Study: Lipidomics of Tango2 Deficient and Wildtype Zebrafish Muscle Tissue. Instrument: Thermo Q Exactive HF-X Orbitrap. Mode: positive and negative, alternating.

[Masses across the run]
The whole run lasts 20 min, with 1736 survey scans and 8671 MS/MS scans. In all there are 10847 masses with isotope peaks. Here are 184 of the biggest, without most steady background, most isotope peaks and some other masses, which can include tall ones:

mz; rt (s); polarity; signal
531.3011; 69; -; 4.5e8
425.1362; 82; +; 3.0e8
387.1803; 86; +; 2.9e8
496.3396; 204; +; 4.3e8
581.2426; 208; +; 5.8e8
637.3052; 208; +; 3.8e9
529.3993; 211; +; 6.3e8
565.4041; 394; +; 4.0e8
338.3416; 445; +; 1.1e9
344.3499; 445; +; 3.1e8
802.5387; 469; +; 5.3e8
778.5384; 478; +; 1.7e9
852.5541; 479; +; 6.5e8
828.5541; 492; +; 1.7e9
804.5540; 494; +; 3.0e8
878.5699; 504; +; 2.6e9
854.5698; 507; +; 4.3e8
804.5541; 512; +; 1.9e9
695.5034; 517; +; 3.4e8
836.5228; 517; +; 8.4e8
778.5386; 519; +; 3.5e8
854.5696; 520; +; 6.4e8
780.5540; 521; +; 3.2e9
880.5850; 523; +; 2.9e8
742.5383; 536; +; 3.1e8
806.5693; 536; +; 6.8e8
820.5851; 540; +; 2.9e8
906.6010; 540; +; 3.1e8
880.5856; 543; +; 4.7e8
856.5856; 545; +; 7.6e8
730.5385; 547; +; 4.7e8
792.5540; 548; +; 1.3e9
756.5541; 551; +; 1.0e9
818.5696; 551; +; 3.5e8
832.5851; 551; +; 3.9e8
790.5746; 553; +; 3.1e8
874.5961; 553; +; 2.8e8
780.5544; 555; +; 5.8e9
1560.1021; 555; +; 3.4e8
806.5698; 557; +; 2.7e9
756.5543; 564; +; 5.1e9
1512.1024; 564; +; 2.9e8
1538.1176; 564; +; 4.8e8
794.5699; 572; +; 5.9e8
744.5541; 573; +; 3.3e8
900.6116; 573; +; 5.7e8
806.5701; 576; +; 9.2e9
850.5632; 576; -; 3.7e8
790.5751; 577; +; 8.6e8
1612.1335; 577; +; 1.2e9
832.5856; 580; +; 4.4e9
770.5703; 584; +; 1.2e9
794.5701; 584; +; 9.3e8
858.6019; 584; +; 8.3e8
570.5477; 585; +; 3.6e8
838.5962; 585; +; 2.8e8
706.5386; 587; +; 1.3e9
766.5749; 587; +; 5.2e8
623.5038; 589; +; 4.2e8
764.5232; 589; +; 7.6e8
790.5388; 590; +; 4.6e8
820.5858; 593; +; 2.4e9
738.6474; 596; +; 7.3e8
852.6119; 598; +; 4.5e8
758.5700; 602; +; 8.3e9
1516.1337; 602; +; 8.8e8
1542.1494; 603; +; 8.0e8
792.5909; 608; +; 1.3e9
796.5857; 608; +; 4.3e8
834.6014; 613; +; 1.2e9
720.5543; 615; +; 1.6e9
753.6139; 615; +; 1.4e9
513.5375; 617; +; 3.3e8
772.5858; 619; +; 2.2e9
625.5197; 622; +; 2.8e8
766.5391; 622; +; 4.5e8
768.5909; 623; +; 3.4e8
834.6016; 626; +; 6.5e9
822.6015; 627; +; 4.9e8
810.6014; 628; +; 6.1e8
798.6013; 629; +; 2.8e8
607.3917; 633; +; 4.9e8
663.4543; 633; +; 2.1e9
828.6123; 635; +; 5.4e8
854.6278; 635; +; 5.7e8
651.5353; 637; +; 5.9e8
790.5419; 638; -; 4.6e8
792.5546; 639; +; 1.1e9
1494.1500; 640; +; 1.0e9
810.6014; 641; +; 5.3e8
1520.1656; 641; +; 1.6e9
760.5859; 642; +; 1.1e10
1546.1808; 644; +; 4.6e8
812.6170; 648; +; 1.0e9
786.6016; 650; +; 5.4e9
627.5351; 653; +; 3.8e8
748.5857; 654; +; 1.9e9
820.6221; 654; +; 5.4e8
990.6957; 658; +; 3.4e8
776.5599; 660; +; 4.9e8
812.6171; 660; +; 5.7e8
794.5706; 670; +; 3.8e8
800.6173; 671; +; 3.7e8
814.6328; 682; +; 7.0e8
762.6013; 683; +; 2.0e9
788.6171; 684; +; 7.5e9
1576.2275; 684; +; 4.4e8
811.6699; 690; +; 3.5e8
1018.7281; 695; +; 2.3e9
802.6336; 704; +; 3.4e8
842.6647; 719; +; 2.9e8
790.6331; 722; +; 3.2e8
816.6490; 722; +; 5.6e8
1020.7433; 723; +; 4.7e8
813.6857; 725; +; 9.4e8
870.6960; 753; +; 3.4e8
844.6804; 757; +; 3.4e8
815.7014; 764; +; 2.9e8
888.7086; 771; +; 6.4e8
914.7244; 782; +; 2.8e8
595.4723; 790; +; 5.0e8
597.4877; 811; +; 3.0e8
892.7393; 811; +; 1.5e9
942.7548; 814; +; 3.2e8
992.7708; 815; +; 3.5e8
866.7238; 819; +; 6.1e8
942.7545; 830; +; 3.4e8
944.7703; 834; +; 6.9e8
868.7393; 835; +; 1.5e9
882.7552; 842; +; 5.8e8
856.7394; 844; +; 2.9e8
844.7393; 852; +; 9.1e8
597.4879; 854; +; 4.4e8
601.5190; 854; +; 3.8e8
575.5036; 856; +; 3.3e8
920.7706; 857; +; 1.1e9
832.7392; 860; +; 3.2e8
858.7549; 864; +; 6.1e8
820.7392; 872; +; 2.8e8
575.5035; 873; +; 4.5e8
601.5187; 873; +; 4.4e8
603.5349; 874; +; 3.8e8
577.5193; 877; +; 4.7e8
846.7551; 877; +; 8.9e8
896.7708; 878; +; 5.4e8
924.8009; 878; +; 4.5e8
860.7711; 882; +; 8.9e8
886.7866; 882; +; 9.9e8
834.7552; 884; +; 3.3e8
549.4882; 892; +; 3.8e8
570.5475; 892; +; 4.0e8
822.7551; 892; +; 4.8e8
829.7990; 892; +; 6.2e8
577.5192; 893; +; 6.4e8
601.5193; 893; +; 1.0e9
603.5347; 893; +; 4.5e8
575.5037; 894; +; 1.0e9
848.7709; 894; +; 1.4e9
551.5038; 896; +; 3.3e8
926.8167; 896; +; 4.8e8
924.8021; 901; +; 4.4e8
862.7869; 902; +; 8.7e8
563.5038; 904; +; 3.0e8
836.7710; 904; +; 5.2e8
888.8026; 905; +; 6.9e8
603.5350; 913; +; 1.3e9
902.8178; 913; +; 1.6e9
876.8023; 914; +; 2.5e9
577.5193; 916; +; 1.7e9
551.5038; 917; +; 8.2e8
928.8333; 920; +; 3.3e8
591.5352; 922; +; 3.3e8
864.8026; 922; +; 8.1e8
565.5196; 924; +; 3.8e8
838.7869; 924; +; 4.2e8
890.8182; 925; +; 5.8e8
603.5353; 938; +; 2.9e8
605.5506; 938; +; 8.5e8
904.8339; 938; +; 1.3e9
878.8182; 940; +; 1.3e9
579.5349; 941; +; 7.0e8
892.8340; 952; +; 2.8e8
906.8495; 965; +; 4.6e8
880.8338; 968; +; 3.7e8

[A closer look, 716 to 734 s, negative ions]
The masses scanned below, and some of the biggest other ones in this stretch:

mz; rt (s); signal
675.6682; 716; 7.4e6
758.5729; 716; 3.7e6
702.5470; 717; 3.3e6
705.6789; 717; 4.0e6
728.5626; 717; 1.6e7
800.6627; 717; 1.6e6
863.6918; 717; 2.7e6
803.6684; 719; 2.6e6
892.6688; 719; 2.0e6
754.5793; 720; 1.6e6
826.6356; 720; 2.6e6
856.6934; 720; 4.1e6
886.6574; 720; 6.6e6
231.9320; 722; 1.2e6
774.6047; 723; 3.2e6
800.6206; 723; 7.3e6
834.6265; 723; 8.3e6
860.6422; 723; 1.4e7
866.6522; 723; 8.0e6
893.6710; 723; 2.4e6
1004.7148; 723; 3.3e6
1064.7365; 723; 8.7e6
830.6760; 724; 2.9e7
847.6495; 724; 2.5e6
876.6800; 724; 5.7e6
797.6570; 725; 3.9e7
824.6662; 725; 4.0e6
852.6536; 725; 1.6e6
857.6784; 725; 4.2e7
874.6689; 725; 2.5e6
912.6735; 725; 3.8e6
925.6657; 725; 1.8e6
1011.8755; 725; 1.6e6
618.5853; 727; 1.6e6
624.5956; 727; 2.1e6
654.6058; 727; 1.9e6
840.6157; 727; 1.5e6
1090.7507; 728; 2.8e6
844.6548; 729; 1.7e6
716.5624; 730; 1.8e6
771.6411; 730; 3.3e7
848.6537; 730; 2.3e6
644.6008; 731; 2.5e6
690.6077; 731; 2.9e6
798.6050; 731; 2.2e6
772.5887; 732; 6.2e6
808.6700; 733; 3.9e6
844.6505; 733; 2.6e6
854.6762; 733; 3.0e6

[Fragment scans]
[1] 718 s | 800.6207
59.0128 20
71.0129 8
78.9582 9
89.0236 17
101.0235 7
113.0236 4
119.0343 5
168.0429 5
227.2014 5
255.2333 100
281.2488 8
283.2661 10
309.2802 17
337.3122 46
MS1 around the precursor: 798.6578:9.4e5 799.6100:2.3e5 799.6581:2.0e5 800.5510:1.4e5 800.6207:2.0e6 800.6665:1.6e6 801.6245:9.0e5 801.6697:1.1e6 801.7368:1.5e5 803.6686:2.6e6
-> C45H87NO8P-; most likely C45H88NO8P as [M-H]-. No structure assigned. Estimated probability 0.91.
Ranked candidates for C45H88NO8P [M-H]-: CCCCCCCCC=CCCCCCCCCCCCC(=O)OC(COC(=O)CCCCCCCCCCCCCCC)COP(=O)(O)OCCN(C)C (0.18) | CCCCCCCCC=CCCCCCCCCCCCC(=O)OCC(COP(=O)(O)OCCN(C)C)OC(=O)CCCCCCCCCCCCCCC (0.07) | other (0.75)
Peak formulas, by exact mass: 168.0429 = C4H11NO4P- | 255.2333 = C16H31O2- | 281.2488 = C18H33O2- | 283.2661 = C18H35O2- | 309.2802 = C20H37O2- | 337.3122 = C22H41O2-

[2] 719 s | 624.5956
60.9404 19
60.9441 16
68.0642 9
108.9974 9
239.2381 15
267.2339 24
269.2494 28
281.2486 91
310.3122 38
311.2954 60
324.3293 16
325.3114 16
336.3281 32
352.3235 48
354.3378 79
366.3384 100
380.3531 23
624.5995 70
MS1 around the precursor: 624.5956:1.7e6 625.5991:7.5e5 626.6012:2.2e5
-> Tentatively the lipid Cer 39:0;O3 (C39H79NO4, [M-H]-). Estimated probability 0.51.
Peak formulas, by exact mass: 239.2381 = C16H31O- | 267.2339 = C17H31O2- | 269.2494 = C17H33O2- | 281.2486 = C18H33O2- | 310.3122 = C20H40NO- | 311.2954 = C20H39O2- | 324.3293 = C21H42NO- | 325.3114 = C21H41O2- | 336.3281 = C22H42NO- | 352.3235 = C22H42NO2- | 354.3378 = C22H44NO2- | 366.3384 = C23H44NO2- | 624.5995 = precursor

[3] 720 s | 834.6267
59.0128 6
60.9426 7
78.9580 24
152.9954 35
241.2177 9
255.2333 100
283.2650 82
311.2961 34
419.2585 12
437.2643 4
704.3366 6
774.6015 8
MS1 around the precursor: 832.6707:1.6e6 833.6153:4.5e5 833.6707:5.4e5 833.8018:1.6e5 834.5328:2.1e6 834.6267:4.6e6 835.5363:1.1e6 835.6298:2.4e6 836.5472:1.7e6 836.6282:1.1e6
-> Fragments are those of a phosphatidylcholine. Mass fits PC 36:0, C44H88NO8P, as [M+HCOO]-.
Peak formulas, by exact mass: 241.2177 = C15H29O2- | 255.2333 = C16H31O2- | 283.2650 = C18H35O2- | 311.2961 = C20H39O2- | 419.2585 = C21H40O6P- | 774.6015 = C43H85NO8P-

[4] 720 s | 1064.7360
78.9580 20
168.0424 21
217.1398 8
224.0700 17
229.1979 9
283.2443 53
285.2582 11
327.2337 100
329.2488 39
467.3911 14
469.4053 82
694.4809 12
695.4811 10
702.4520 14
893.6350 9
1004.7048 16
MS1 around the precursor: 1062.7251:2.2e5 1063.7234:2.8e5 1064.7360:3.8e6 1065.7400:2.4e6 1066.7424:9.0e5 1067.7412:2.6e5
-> C63H103NO10P-; most likely C62H102NO8P as [M+HCOO]-. No structure assigned. This scan alone may not settle the call. Estimated probability 0.77.
Peak formulas, by exact mass: 224.0700 = C7H15NO5P- | 229.1979 = C17H25- | 283.2443 = C21H31- | 327.2337 = C22H31O2- | 329.2488 = C22H33O2- | 467.3911 = C32H51O2- | 469.4053 = C32H53O2- | 695.4811 = C43H68O5P- | 702.4520 = C40H65NO7P-

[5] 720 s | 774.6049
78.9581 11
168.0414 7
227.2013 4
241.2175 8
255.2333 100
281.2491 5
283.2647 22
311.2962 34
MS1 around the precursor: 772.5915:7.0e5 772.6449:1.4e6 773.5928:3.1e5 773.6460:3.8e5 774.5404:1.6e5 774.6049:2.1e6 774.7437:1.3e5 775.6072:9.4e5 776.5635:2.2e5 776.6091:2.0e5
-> C43H85NO8P-; most likely C43H86NO8P as [M-H]-. No structure assigned. Estimated probability 0.88. Likely class: Glycerophospholipids.
Peak formulas, by exact mass: 241.2175 = C15H29O2- | 255.2333 = C16H31O2- | 281.2491 = C18H33O2- | 283.2647 = C18H35O2- | 311.2962 = C20H39O2-

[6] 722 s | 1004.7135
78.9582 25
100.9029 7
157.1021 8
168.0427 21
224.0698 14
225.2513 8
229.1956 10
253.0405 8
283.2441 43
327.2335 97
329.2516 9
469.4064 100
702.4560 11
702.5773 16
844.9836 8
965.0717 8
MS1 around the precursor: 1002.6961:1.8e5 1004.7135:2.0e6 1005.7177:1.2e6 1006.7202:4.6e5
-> Ion formula probably C61H99NO8P-. Another ion of the same compound would help confirm this. Estimated probability 0.80.
Peak formulas, by exact mass: 157.1021 = C12H13- | 168.0427 = C8H8O4-• | 224.0698 = C7H15NO5P- | 283.2441 = C21H31- | 327.2335 = C22H31O2- | 469.4064 = C32H53O2- | 702.4560 = C40H65NO7P-

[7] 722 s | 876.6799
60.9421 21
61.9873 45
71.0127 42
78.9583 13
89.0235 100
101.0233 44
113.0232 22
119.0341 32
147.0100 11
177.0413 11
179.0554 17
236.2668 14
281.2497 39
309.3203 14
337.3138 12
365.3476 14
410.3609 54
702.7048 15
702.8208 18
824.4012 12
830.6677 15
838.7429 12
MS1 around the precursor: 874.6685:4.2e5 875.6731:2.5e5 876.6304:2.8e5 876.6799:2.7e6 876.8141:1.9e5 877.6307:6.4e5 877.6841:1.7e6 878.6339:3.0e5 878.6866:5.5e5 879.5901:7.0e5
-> Ion formula probably C48H94NO12-. This scan alone may not settle the call.

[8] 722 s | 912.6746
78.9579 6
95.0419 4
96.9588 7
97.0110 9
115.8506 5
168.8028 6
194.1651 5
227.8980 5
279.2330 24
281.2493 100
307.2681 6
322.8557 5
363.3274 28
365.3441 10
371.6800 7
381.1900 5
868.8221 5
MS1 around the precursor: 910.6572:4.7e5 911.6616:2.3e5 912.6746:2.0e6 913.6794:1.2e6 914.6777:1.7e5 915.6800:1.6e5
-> Tentatively the lipid PC 42:3 (C50H94NO8P, [M+HCOO]-). This scan alone may not settle the call. Estimated probability 0.65.
Peak formulas, by exact mass: 279.2330 = C18H31O2- | 281.2493 = C18H33O2- | 363.3274 = C24H43O2- | 365.3441 = C24H45O2-

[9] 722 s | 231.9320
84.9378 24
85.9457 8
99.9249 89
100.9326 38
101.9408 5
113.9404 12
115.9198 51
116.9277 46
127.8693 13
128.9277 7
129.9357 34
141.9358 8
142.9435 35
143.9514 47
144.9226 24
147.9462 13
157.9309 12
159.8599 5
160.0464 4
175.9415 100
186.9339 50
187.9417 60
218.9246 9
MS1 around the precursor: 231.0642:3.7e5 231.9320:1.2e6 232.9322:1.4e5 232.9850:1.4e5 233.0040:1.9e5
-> Reads as inorganic or metal-containing ion. Estimated probability 0.80.

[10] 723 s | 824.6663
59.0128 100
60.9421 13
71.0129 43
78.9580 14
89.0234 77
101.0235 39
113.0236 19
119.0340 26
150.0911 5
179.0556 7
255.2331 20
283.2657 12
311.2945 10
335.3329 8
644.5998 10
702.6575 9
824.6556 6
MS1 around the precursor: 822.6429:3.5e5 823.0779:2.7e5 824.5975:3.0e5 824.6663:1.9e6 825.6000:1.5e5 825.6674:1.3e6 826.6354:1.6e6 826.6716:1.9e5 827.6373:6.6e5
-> The ion is C48H90NO9-.

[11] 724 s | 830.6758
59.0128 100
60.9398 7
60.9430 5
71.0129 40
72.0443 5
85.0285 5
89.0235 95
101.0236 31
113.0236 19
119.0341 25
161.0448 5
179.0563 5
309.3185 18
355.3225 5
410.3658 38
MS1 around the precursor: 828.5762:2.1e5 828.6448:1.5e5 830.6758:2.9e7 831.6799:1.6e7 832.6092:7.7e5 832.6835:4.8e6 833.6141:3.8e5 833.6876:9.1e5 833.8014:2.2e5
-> Comes out with scan 7, and together they fit one molecule, C47H93NO10, as [M+HCOO]- there and [M-H]- here. The ion is then C47H92NO10-.

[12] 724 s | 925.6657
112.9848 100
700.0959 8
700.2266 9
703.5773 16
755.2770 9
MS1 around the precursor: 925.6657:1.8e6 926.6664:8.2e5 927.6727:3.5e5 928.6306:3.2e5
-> The ion is C49H95N2NaO10P-. Another ion of the same compound would help confirm this.

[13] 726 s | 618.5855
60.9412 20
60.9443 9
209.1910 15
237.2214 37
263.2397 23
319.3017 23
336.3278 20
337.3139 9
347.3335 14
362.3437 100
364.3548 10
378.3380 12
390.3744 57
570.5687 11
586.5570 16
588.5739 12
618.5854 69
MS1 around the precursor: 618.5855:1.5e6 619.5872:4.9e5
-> Tentatively the lipid Cer 40:2;O2 (C40H77NO3, [M-H]-). Estimated probability 0.51.
Peak formulas, by exact mass: 209.1910 = C14H25O- | 263.2397 = C18H31O- | 319.3017 = C22H39O- | 336.3278 = C22H42NO- | 337.3139 = C22H41O2- | 347.3335 = C24H43O- | 362.3437 = C24H44NO- | 378.3380 = C24H44NO2- | 390.3744 = C26H48NO- | 586.5570 = C39H72NO2- | 588.5739 = C39H74NO2- | 618.5854 = precursor

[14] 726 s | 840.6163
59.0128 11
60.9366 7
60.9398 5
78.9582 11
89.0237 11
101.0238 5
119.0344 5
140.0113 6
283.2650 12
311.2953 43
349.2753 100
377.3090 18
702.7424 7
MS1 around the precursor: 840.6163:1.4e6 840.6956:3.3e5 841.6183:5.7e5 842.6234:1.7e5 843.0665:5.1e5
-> Tentatively the lipid PE O-40:4 (C45H84NO7P, [M+CH3COO]-). Another ion of the same compound would help confirm this. Estimated probability 0.51.
Peak formulas, by exact mass: 283.2650 = C18H35O2- | 349.2753 = C22H37O3- | 377.3090 = C24H41O3-

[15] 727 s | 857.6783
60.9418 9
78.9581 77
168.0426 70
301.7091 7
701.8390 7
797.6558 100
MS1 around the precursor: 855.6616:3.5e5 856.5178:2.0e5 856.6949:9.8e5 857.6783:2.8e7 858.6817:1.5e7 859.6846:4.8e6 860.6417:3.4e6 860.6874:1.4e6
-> sphingomyelin; SM 42:2;O2; C47H93N2O6P; [M+HCOO]-. Only the total of carbons and double bonds is known.
Peak formulas, by exact mass: 168.0426 = C8H8O4-• | 797.6558 = C46H90N2O6P-

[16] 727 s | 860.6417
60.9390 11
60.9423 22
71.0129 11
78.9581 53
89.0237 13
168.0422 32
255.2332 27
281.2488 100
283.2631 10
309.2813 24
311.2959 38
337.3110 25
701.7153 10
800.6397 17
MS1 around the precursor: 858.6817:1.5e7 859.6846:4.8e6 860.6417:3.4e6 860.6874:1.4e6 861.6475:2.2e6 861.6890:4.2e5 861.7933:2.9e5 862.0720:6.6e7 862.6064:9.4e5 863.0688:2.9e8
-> Tentatively the lipid HexCer 42:2;O3 (C48H91NO9, [M+Cl]-). Another ion of the same compound would help confirm this. Estimated probability 0.61.
Peak formulas, by exact mass: 255.2332 = C16H31O2- | 281.2488 = C18H33O2- | 309.2813 = C20H37O2- | 311.2959 = C20H39O2- | 337.3110 = C22H41O2-

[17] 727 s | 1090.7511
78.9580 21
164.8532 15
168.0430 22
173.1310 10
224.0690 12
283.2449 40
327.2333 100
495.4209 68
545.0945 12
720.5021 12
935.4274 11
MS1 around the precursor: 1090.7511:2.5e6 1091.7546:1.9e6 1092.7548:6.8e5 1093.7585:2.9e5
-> [M+HCOO]- of PC 56:12, C64H104NO8P. Estimated probability 0.94.
Peak formulas, by exact mass: 168.0430 = C4H11NO4P- | 224.0690 = C11H12O5-• | 283.2449 = C21H31-

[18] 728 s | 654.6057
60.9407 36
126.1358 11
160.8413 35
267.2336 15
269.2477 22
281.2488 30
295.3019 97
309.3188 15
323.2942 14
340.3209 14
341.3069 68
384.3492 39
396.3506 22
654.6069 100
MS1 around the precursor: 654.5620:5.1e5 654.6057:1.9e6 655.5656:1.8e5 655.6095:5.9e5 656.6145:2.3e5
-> C40H80NO5-; most likely C40H81NO5 as [M-H]-. No structure assigned. This scan alone may not settle the call. Estimated probability 0.91.
Peak formulas, by exact mass: 267.2336 = C17H31O2- | 281.2488 = C18H33O2- | 295.3019 = C20H39O- | 309.3188 = C21H41O- | 341.3069 = C21H41O3- | 384.3492 = C23H46NO3- | 396.3506 = C24H46NO3- | 654.6069 = precursor

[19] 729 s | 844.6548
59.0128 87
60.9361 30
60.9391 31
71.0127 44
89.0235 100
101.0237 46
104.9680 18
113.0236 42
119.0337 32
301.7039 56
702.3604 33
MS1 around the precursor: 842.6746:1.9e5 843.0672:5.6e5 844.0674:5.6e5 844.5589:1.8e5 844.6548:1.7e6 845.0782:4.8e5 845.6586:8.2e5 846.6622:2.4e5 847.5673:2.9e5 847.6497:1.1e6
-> Ion formula probably C47H90NO11-. This scan alone may not settle the call.

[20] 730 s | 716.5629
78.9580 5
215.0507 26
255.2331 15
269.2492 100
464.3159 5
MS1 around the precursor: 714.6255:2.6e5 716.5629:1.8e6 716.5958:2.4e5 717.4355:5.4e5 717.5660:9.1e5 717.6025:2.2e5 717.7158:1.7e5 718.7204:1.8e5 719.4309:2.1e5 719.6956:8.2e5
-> C40H79NO7P-; most likely C40H80NO7P as [M-H]-. No structure assigned. Estimated probability 0.95.
Peak formulas, by exact mass: 255.2331 = C16H31O2- | 269.2492 = C17H33O2- | 464.3159 = C23H47NO6P-

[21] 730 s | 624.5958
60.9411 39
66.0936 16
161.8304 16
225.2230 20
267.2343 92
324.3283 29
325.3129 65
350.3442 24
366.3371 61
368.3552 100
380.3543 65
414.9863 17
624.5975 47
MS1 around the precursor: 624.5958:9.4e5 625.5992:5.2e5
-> Likely the lipid Cer 39:0;O3 (C39H79NO4, [M-H]-). Estimated probability 0.76.
Peak formulas, by exact mass: 225.2230 = C15H29O- | 267.2343 = C17H31O2- | 324.3283 = C21H42NO- | 325.3129 = C21H41O2- | 350.3442 = C23H44NO- | 368.3552 = C23H46NO2- | 380.3543 = C24H46NO2- | 624.5975 = precursor

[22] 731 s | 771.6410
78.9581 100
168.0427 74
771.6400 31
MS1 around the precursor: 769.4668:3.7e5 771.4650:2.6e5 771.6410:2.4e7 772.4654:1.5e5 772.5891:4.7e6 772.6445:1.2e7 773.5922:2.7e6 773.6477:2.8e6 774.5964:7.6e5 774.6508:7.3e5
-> Ion formula probably C44H88N2O6P-.

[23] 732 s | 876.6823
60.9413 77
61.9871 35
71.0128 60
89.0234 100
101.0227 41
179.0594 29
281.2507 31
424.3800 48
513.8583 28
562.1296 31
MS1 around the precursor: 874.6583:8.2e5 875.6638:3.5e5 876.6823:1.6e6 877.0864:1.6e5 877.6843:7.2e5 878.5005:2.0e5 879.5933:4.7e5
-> Ion formula probably C48H94NO12-. This scan alone may not settle the call.

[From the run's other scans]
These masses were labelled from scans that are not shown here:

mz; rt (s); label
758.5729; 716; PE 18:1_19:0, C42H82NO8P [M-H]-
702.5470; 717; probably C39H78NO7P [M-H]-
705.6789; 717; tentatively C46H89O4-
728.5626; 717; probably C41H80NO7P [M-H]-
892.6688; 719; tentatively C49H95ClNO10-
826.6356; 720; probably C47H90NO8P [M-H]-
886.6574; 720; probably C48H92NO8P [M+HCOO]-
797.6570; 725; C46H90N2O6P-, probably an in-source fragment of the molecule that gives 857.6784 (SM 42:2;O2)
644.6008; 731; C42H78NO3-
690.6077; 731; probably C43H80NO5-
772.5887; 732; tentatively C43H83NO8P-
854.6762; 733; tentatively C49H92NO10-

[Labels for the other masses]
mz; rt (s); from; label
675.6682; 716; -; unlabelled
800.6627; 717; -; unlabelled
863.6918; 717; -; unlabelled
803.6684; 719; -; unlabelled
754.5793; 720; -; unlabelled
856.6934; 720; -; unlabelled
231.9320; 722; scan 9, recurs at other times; probably an inorganic or metal-containing ion (perhaps background, or a peak's tail)
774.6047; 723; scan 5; probably C43H86NO8P [M-H]-
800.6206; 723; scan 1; probably C45H88NO8P [M-H]-
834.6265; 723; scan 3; PC 36:0, C44H88NO8P [M+HCOO]-
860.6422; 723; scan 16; tentatively HexCer 42:2;O3, C48H91NO9 [M+Cl]-
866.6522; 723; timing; probably [M+Cl]- of the molecule that gives 830.6760 (tentatively C47H93NO10)
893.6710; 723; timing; probably [M+NO3]- of the molecule that gives 830.6760 (tentatively C47H93NO10)
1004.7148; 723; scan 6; tentatively C61H99NO8P-
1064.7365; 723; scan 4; probably C62H102NO8P [M+HCOO]-
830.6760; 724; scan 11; tentatively C47H92NO10-, which with 876.6800, 866.6522 and 893.6710 fits [M-H]- of C47H93NO10
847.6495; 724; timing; probably [M+Cl]- of the molecule that gives 857.6784 (SM 42:2;O2)
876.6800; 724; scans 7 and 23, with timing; probably [M+HCOO]- of the molecule that gives 830.6760 (tentatively C47H93NO10)
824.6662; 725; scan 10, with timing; probably [M-H]- of the molecule that gives 860.6422 (tentatively HexCer 42:2;O3)
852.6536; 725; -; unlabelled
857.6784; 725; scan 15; SM 42:2;O2, C47H93N2O6P [M+HCOO]-
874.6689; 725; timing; probably [M+NO3]- of the molecule that gives 857.6784 (SM 42:2;O2)
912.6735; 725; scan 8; tentatively PC 42:3, C50H94NO8P [M+HCOO]-
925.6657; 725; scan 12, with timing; probably [M+HCOO+HCOONa]- of the molecule that gives 857.6784 (SM 42:2;O2)
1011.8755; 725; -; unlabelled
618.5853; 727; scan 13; tentatively Cer 40:2;O2, C40H77NO3 [M-H]-
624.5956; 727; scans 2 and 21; likely Cer 39:0;O3, C39H79NO4 [M-H]-
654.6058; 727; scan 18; probably C40H81NO5 [M-H]-
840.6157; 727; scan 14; tentatively PE O-40:4, C45H84NO7P [M+CH3COO]-
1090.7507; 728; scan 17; PC 56:12, C64H104NO8P [M+HCOO]-
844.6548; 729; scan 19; tentatively C47H90NO11-
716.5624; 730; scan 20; probably C40H80NO7P [M-H]-
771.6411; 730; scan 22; tentatively C44H88N2O6P-
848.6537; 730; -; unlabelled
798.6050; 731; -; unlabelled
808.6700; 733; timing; probably [M-H]- of the molecule that gives 854.6762 (tentatively C48H91NO8)
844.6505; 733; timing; probably [M+Cl]- of the molecule that gives 854.6762 (tentatively C48H91NO8)

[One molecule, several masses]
- At 723 s, 2 masses probably come from one molecule, tentatively HexCer 42:2;O3 (C48H91NO9): 860.6422 [M+Cl]- and 824.6662 [M-H]-.
- At 724 s, 4 masses probably come from one molecule, C47H93NO10: 830.6760 [M-H]-, 876.6800 [M+HCOO]-, 866.6522 [M+Cl]- and 893.6710 [M+NO3]-.
- At 725 s, 5 masses probably come from one molecule, SM 42:2;O2 (C47H93N2O6P): 857.6784 [M+HCOO]-, 847.6495 [M+Cl]-, 874.6689 [M+NO3]-, 925.6657 [M+HCOO+HCOONa]- and 797.6570 fragment.
- At 733 s, 3 masses probably come from one molecule, C48H91NO8: 854.6762 [M+HCOO]-, 808.6700 [M-H]- and 844.6505 [M+Cl]-.